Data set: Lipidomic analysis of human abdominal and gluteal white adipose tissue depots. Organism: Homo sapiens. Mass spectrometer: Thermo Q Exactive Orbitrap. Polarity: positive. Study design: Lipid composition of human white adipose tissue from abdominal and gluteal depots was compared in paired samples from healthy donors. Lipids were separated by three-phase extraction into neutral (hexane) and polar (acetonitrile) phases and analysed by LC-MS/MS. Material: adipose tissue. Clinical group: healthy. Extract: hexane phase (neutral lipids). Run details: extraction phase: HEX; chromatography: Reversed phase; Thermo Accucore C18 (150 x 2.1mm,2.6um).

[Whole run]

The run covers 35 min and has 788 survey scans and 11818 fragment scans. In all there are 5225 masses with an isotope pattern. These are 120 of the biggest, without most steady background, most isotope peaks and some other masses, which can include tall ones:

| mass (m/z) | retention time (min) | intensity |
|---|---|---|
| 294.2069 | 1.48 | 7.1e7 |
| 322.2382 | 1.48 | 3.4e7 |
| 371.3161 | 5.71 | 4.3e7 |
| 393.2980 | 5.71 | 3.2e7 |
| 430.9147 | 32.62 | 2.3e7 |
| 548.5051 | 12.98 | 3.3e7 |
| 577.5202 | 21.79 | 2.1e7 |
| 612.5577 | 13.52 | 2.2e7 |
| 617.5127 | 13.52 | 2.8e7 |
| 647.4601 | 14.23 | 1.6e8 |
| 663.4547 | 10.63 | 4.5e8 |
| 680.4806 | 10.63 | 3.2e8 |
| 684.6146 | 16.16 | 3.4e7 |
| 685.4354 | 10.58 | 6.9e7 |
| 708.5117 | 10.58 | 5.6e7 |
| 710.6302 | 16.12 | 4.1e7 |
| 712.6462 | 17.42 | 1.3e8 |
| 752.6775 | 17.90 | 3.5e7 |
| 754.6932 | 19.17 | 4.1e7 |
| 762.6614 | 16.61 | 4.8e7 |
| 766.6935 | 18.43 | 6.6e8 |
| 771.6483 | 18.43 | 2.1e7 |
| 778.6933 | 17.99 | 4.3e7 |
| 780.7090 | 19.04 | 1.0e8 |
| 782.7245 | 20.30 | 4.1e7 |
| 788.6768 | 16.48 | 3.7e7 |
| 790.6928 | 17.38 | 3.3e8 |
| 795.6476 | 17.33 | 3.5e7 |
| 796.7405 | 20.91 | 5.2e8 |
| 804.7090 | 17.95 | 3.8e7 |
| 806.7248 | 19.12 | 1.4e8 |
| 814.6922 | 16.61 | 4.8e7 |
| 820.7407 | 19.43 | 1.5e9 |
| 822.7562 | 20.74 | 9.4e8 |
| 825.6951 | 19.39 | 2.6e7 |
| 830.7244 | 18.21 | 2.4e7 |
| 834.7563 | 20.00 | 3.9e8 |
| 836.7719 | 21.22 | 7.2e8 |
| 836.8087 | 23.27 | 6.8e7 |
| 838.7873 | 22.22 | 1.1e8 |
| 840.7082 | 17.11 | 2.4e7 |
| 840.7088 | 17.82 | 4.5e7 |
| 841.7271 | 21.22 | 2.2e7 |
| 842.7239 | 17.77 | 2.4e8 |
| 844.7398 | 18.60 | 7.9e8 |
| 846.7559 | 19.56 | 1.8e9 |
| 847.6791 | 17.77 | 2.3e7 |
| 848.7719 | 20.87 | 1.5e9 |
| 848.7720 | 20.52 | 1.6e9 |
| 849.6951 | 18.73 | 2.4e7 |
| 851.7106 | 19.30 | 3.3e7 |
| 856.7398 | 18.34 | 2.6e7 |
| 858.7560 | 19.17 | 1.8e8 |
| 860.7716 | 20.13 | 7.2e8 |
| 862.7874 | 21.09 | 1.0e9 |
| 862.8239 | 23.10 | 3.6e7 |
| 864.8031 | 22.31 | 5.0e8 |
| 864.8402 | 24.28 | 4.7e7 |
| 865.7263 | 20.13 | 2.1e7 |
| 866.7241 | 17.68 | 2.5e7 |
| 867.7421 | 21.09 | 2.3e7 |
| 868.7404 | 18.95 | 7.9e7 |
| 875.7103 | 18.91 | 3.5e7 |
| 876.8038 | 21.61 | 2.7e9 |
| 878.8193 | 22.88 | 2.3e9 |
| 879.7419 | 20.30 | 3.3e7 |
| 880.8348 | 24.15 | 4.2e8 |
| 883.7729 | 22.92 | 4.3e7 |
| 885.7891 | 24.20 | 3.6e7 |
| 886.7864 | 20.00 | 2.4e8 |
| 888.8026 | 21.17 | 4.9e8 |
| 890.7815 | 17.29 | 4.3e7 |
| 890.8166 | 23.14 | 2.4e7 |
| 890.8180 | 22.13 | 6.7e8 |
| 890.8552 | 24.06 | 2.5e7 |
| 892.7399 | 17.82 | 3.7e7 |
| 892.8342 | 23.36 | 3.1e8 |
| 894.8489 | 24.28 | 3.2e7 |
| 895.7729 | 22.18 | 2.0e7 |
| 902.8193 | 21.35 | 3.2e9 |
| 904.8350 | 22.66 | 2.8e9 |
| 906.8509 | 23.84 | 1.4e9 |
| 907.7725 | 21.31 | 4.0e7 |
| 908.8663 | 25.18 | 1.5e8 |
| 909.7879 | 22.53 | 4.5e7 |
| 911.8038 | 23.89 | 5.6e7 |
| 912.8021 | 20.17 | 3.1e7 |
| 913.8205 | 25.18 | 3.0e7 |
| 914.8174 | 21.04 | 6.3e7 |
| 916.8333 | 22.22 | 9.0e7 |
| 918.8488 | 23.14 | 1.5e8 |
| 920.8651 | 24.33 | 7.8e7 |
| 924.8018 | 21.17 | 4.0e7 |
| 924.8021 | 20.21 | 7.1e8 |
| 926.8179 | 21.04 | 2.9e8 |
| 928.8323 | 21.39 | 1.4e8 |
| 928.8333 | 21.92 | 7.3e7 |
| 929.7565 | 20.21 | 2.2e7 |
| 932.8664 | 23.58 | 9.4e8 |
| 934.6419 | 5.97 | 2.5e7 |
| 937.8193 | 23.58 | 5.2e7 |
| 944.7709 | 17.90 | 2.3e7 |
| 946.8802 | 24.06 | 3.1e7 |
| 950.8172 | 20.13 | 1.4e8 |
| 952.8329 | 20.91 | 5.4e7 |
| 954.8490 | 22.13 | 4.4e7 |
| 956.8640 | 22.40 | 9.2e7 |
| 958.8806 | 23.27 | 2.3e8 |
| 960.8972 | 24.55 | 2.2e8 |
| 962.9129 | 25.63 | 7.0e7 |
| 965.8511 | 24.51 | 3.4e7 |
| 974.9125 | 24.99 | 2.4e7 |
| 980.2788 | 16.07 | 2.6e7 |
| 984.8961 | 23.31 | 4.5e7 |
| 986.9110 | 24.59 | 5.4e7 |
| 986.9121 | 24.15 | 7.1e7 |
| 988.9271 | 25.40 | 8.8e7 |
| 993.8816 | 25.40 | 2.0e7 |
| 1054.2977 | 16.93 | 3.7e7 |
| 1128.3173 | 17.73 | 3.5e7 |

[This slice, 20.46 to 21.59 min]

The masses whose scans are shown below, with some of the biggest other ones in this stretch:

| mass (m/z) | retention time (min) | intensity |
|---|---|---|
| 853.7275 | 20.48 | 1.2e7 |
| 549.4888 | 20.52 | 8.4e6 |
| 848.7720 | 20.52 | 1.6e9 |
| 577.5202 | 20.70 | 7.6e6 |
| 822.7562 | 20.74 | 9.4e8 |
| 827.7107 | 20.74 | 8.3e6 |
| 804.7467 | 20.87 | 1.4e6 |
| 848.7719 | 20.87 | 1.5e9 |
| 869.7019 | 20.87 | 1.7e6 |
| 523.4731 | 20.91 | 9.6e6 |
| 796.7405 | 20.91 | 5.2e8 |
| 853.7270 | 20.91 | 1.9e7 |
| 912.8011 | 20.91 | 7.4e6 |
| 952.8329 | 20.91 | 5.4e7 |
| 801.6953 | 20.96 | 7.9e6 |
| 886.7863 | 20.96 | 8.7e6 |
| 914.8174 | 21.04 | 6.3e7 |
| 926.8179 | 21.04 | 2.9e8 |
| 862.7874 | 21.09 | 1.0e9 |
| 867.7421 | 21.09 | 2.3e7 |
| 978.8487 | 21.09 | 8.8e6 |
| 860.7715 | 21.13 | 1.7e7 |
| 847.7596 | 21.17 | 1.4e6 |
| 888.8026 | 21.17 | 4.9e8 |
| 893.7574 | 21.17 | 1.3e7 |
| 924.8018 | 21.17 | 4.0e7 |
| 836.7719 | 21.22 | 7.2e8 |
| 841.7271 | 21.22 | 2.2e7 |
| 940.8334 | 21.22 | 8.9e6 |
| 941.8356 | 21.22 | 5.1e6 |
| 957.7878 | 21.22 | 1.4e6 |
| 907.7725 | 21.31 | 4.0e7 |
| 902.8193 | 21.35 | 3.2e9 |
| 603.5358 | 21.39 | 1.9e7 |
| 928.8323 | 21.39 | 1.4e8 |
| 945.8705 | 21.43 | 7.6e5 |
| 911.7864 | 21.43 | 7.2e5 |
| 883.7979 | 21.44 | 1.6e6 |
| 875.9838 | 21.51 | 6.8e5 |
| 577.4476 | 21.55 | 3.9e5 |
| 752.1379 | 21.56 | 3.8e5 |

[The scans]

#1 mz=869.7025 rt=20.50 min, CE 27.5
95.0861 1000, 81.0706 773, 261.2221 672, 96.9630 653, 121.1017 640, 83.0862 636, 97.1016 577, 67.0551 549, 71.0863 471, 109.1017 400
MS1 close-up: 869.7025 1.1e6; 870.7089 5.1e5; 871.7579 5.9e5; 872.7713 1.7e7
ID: Ion formula probably C53H98KO6+.
Annotated peaks: 67.0551: C5H7+ | 71.0863: C5H11+ | 81.0706: C6H9+ | 83.0862: C6H11+ | 95.0861: C7H11+ | 97.1016: C7H13+ | 109.1017: C8H13+ | 261.2221: C18H29O+

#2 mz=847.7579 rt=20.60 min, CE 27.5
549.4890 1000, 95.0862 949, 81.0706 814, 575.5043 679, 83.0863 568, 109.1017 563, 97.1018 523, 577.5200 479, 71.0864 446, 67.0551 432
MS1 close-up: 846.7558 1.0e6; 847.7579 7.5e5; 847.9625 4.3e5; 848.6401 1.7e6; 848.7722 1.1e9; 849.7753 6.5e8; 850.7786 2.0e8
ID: Ion formula probably C53H100NO6+.

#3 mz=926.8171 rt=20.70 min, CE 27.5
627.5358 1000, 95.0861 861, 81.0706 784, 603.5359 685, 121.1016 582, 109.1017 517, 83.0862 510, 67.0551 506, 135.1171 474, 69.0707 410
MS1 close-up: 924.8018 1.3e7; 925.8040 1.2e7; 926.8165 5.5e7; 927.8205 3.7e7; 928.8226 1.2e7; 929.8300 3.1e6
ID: Level 3: TG 56:5 | C59H104O6 | [M+NH4]+.
Annotated peaks: 67.0551: C5H7+ | 69.0707: C5H9+ | 81.0706: C6H9+ | 83.0862: C6H11+ | 95.0861: C7H11+ | 109.1017: C8H13+ | 603.5359: C39H71O4+ | 627.5358: C41H71O4+

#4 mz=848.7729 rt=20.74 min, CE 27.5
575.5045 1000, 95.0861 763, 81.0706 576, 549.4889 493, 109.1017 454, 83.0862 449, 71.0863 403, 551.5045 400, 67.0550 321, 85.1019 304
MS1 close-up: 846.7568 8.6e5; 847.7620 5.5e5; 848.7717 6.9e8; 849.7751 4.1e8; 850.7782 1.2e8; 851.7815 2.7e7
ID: This mass peaks at the same time as that of scan 1, and the two masses fit one molecule, C53H98O6, as [M+K]+ there and [M+NH4]+ here. triacylglycerol; TG 50:2; C53H98O6; [M+NH4]+.
Annotated peaks: 67.0550: C5H7+ | 71.0863: C5H11+ | 81.0706: C6H9+ | 83.0862: C6H11+ | 85.1019: C6H13+ | 95.0861: C7H11+ | 109.1017: C8H13+ | 549.4889: C35H65O4+ | 551.5045: C35H67O4+ | 575.5045: C37H67O4+

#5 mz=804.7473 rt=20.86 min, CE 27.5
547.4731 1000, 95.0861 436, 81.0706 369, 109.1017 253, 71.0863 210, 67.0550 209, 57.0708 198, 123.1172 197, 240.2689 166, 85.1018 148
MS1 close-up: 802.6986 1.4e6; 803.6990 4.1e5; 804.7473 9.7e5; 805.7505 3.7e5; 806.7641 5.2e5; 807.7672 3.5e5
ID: Ion formula probably C51H98NO5+.
Annotated peaks: 57.0708: C4H9+ | 67.0550: C5H7+ | 71.0863: C5H11+ | 81.0706: C6H9+ | 85.1018: C6H13+ | 95.0861: C7H11+ | 109.1017: C8H13+ | 240.2689: C16H34N+ | 547.4731: C35H63O4+

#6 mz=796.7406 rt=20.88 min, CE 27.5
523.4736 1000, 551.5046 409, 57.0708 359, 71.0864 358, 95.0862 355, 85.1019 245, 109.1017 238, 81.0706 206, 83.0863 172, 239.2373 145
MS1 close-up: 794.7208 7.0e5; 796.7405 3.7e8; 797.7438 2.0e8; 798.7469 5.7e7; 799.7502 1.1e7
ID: [M+NH4]+ of TG 46:0, C49H94O6 (rule-based lipid annotation).
Annotated peaks: 57.0708: C4H9+ | 71.0864: C5H11+ | 81.0706: C6H9+ | 83.0863: C6H11+ | 85.1019: C6H13+ | 95.0862: C7H11+ | 109.1017: C8H13+ | 239.2373: C16H31O+ | 523.4736: C33H63O4+ | 551.5046: C35H67O4+

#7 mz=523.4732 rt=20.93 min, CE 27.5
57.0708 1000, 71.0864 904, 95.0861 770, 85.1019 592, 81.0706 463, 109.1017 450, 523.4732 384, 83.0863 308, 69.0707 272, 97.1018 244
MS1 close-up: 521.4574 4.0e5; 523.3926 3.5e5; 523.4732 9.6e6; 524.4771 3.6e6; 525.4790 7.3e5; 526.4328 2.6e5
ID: Appears at about the same time as scan 6, whose fragments include this mass, so it may be a piece broken off in the ion source. From this scan alone: C33H63O4+; most likely C33H64O5 as [M+H-H2O]+. No structure assigned. Likely class: Glycerolipids.
Annotated peaks: 57.0708: C4H9+ | 69.0707: C5H9+ | 71.0864: C5H11+ | 81.0706: C6H9+ | 83.0863: C6H11+ | 85.1019: C6H13+ | 95.0861: C7H11+ | 97.1018: C7H13+ | 109.1017: C8H13+ | 523.4732: C33H63O4+ precursor

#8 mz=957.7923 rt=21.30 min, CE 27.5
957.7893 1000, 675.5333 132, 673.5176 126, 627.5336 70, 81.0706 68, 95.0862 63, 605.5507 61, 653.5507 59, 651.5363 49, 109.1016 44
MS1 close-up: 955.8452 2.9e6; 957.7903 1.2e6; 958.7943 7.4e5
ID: C61H106NaO6+; most likely C61H106O6 as [M+Na]+. No structure assigned.
Annotated peaks: 81.0706: C6H9+ | 95.0862: C7H11+ | 109.1016: C8H13+ | 605.5507: C37H74NaO4+ | 627.5336: C39H72NaO4+ | 653.5507: C41H74NaO4+ | 673.5176: C43H70NaO4+ | 675.5333: C43H72NaO4+ | 957.7893: C61H106NaO6+ precursor

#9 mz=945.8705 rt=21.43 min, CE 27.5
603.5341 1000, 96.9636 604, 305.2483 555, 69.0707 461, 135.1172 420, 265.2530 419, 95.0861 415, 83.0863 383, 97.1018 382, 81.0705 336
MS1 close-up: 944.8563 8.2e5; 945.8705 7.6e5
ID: Small ions: 97.1018 C7H13+, 95.0861 C7H11+, 83.0863 C6H11+, 81.0705 C6H9+, 69.0707 C5H9+. No confident formula. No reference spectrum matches.

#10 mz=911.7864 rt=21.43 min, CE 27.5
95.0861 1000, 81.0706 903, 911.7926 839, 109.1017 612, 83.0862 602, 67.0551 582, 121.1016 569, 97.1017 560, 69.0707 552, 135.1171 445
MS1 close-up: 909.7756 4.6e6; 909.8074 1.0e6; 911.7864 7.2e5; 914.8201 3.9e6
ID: Small ions: 109.1017 C8H13+, 97.1017 C7H13+, 95.0861 C7H11+, 83.0862 C6H11+, 81.0706 C6H9+, 69.0707 C5H9+, 67.0551 C5H7+. No confident formula. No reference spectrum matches.

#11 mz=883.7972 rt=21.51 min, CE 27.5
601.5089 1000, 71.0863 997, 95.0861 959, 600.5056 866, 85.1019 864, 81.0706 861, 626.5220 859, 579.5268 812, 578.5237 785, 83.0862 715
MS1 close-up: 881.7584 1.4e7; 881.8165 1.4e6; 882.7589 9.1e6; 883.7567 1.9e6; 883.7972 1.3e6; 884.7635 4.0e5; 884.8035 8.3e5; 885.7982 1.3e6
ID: Small ions: 95.0861 C7H11+, 85.1019 C6H13+, 83.0862 C6H11+, 81.0706 C6H9+, 71.0863 C5H11+. No confident formula. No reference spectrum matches. The spectrum may be mixed.

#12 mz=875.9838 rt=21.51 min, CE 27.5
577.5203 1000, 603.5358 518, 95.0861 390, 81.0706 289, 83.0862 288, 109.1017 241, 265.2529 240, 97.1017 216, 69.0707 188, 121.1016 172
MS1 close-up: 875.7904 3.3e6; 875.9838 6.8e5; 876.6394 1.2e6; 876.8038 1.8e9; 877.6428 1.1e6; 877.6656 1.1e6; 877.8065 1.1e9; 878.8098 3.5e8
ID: Small ions: 109.1017 C8H13+, 97.1017 C7H13+, 95.0861 C7H11+, 83.0862 C6H11+, 81.0706 C6H9+, 69.0707 C5H9+. No confident formula. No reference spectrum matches. The spectrum may be mixed.

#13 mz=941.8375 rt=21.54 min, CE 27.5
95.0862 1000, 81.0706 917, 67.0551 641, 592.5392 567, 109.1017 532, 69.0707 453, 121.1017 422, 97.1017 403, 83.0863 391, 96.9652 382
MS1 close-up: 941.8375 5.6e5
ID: Ion formula probably C60H110NO6+.

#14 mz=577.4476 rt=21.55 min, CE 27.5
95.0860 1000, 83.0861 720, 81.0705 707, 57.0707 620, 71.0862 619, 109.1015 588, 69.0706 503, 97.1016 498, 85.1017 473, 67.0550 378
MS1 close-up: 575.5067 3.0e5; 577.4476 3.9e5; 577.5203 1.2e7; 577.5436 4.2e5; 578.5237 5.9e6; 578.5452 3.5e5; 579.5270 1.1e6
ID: Ion formula probably C33H62NaO6+. The spectrum may be mixed.
Annotated peaks: 57.0707: C4H9+ | 67.0550: C5H7+ | 69.0706: C5H9+ | 71.0862: C5H11+ | 81.0705: C6H9+ | 83.0861: C6H11+ | 85.1017: C6H13+ | 95.0860: C7H11+ | 97.1016: C7H13+ | 109.1015: C8H13+

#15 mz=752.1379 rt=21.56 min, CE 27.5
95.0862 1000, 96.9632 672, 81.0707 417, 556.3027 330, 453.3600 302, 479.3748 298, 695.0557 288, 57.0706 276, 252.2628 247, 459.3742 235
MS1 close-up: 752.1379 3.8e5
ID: Small ions: 95.0862 C7H11+, 81.0707 C6H9+, 57.0706 C4H9+. No confident formula. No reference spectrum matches.

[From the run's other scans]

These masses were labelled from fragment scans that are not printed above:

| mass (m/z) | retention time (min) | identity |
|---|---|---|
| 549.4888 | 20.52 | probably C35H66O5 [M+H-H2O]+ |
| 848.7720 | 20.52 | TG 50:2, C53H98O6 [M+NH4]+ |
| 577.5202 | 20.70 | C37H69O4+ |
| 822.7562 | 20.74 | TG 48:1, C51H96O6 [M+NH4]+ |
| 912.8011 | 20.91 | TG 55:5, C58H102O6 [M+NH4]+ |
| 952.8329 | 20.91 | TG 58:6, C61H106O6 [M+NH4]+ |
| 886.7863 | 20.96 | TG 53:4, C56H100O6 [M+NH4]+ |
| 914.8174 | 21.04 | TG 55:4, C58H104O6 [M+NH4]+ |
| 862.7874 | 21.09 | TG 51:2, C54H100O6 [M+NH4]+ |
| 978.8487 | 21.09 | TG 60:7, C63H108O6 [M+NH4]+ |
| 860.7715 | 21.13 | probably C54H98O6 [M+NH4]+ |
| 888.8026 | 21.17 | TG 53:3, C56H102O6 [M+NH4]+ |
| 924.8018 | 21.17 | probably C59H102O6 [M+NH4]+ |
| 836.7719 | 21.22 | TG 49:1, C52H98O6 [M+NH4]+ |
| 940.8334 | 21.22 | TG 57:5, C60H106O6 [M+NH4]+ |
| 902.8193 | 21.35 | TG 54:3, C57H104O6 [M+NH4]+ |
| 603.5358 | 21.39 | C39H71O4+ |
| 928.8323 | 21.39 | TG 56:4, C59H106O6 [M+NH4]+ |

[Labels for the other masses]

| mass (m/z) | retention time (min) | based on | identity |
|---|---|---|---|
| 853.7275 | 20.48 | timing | probably [M+Na]+ of the molecule that gives 848.7720 (TG 50:2) |
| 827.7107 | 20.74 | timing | probably [M+Na]+ of the molecule that gives 822.7562 (TG 48:1) |
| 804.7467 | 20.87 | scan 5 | tentatively C51H98NO5+ |
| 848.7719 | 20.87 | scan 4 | TG 50:2, C53H98O6 [M+NH4]+ |
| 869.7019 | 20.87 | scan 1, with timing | probably [M+K]+ of the molecule that gives 848.7719 (TG 50:2) |
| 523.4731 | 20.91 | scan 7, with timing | C33H63O4+, probably an in-source fragment of the molecule that gives 796.7405 (TG 46:0) |
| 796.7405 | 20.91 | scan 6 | TG 46:0, C49H94O6 [M+NH4]+ |
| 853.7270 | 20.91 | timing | probably [M+Na]+ of the molecule that gives 848.7719 (TG 50:2) |
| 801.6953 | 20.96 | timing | probably [M+Na]+ of the molecule that gives 796.7405 (TG 46:0) |
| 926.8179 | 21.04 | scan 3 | TG 56:5, C59H104O6 [M+NH4]+ |
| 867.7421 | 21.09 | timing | probably [M+Na]+ of the molecule that gives 862.7874 (TG 51:2) |
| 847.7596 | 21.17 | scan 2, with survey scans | probably an isotope peak of 846.7559 |
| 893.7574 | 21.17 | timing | probably [M+Na]+ of the molecule that gives 888.8026 (TG 53:3) |
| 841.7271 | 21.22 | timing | probably [M+Na]+ of the molecule that gives 836.7719 (TG 49:1) |
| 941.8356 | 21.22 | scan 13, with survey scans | probably an isotope peak of 940.8334 |
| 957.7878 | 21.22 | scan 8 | probably C61H106O6 [M+Na]+ |
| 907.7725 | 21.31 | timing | probably [M+Na]+ of the molecule that gives 902.8193 (TG 54:3) |
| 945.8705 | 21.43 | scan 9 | unlabelled |
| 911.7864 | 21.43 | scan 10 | unlabelled |
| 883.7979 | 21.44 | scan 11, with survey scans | probably an isotope peak of 882.7932 |
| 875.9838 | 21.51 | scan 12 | unlabelled |
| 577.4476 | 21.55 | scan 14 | tentatively C33H62NaO6+ (the spectrum may be mixed) |
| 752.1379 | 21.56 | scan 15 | unlabelled |

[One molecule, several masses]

- At 20.52 min, 2 masses probably come from one molecule, TG 50:2 (C53H98O6): 848.7720 [M+NH4]+ and 853.7275 [M+Na]+.
- At 20.74 min, 2 masses probably come from one molecule, TG 48:1 (C51H96O6): 822.7562 [M+NH4]+ and 827.7107 [M+Na]+.
- At 20.87 min, 3 masses probably come from one molecule, TG 50:2 (C53H98O6): 848.7719 [M+NH4]+, 853.7270 [M+Na]+ and 869.7019 [M+K]+.
- At 20.91 min, 3 masses probably come from one molecule, TG 46:0 (C49H94O6): 796.7405 [M+NH4]+, 801.6953 [M+Na]+ and 523.4731 fragment.
- At 21.09 min, 2 masses probably come from one molecule, TG 51:2 (C54H100O6): 862.7874 [M+NH4]+ and 867.7421 [M+Na]+.
- At 21.17 min, 2 masses probably come from one molecule, TG 53:3 (C56H102O6): 888.8026 [M+NH4]+ and 893.7574 [M+Na]+.
- At 21.22 min, 2 masses probably come from one molecule, TG 49:1 (C52H98O6): 836.7719 [M+NH4]+ and 841.7271 [M+Na]+.
- At 21.35 min, 2 masses probably come from one molecule, TG 54:3 (C57H104O6): 902.8193 [M+NH4]+ and 907.7725 [M+Na]+.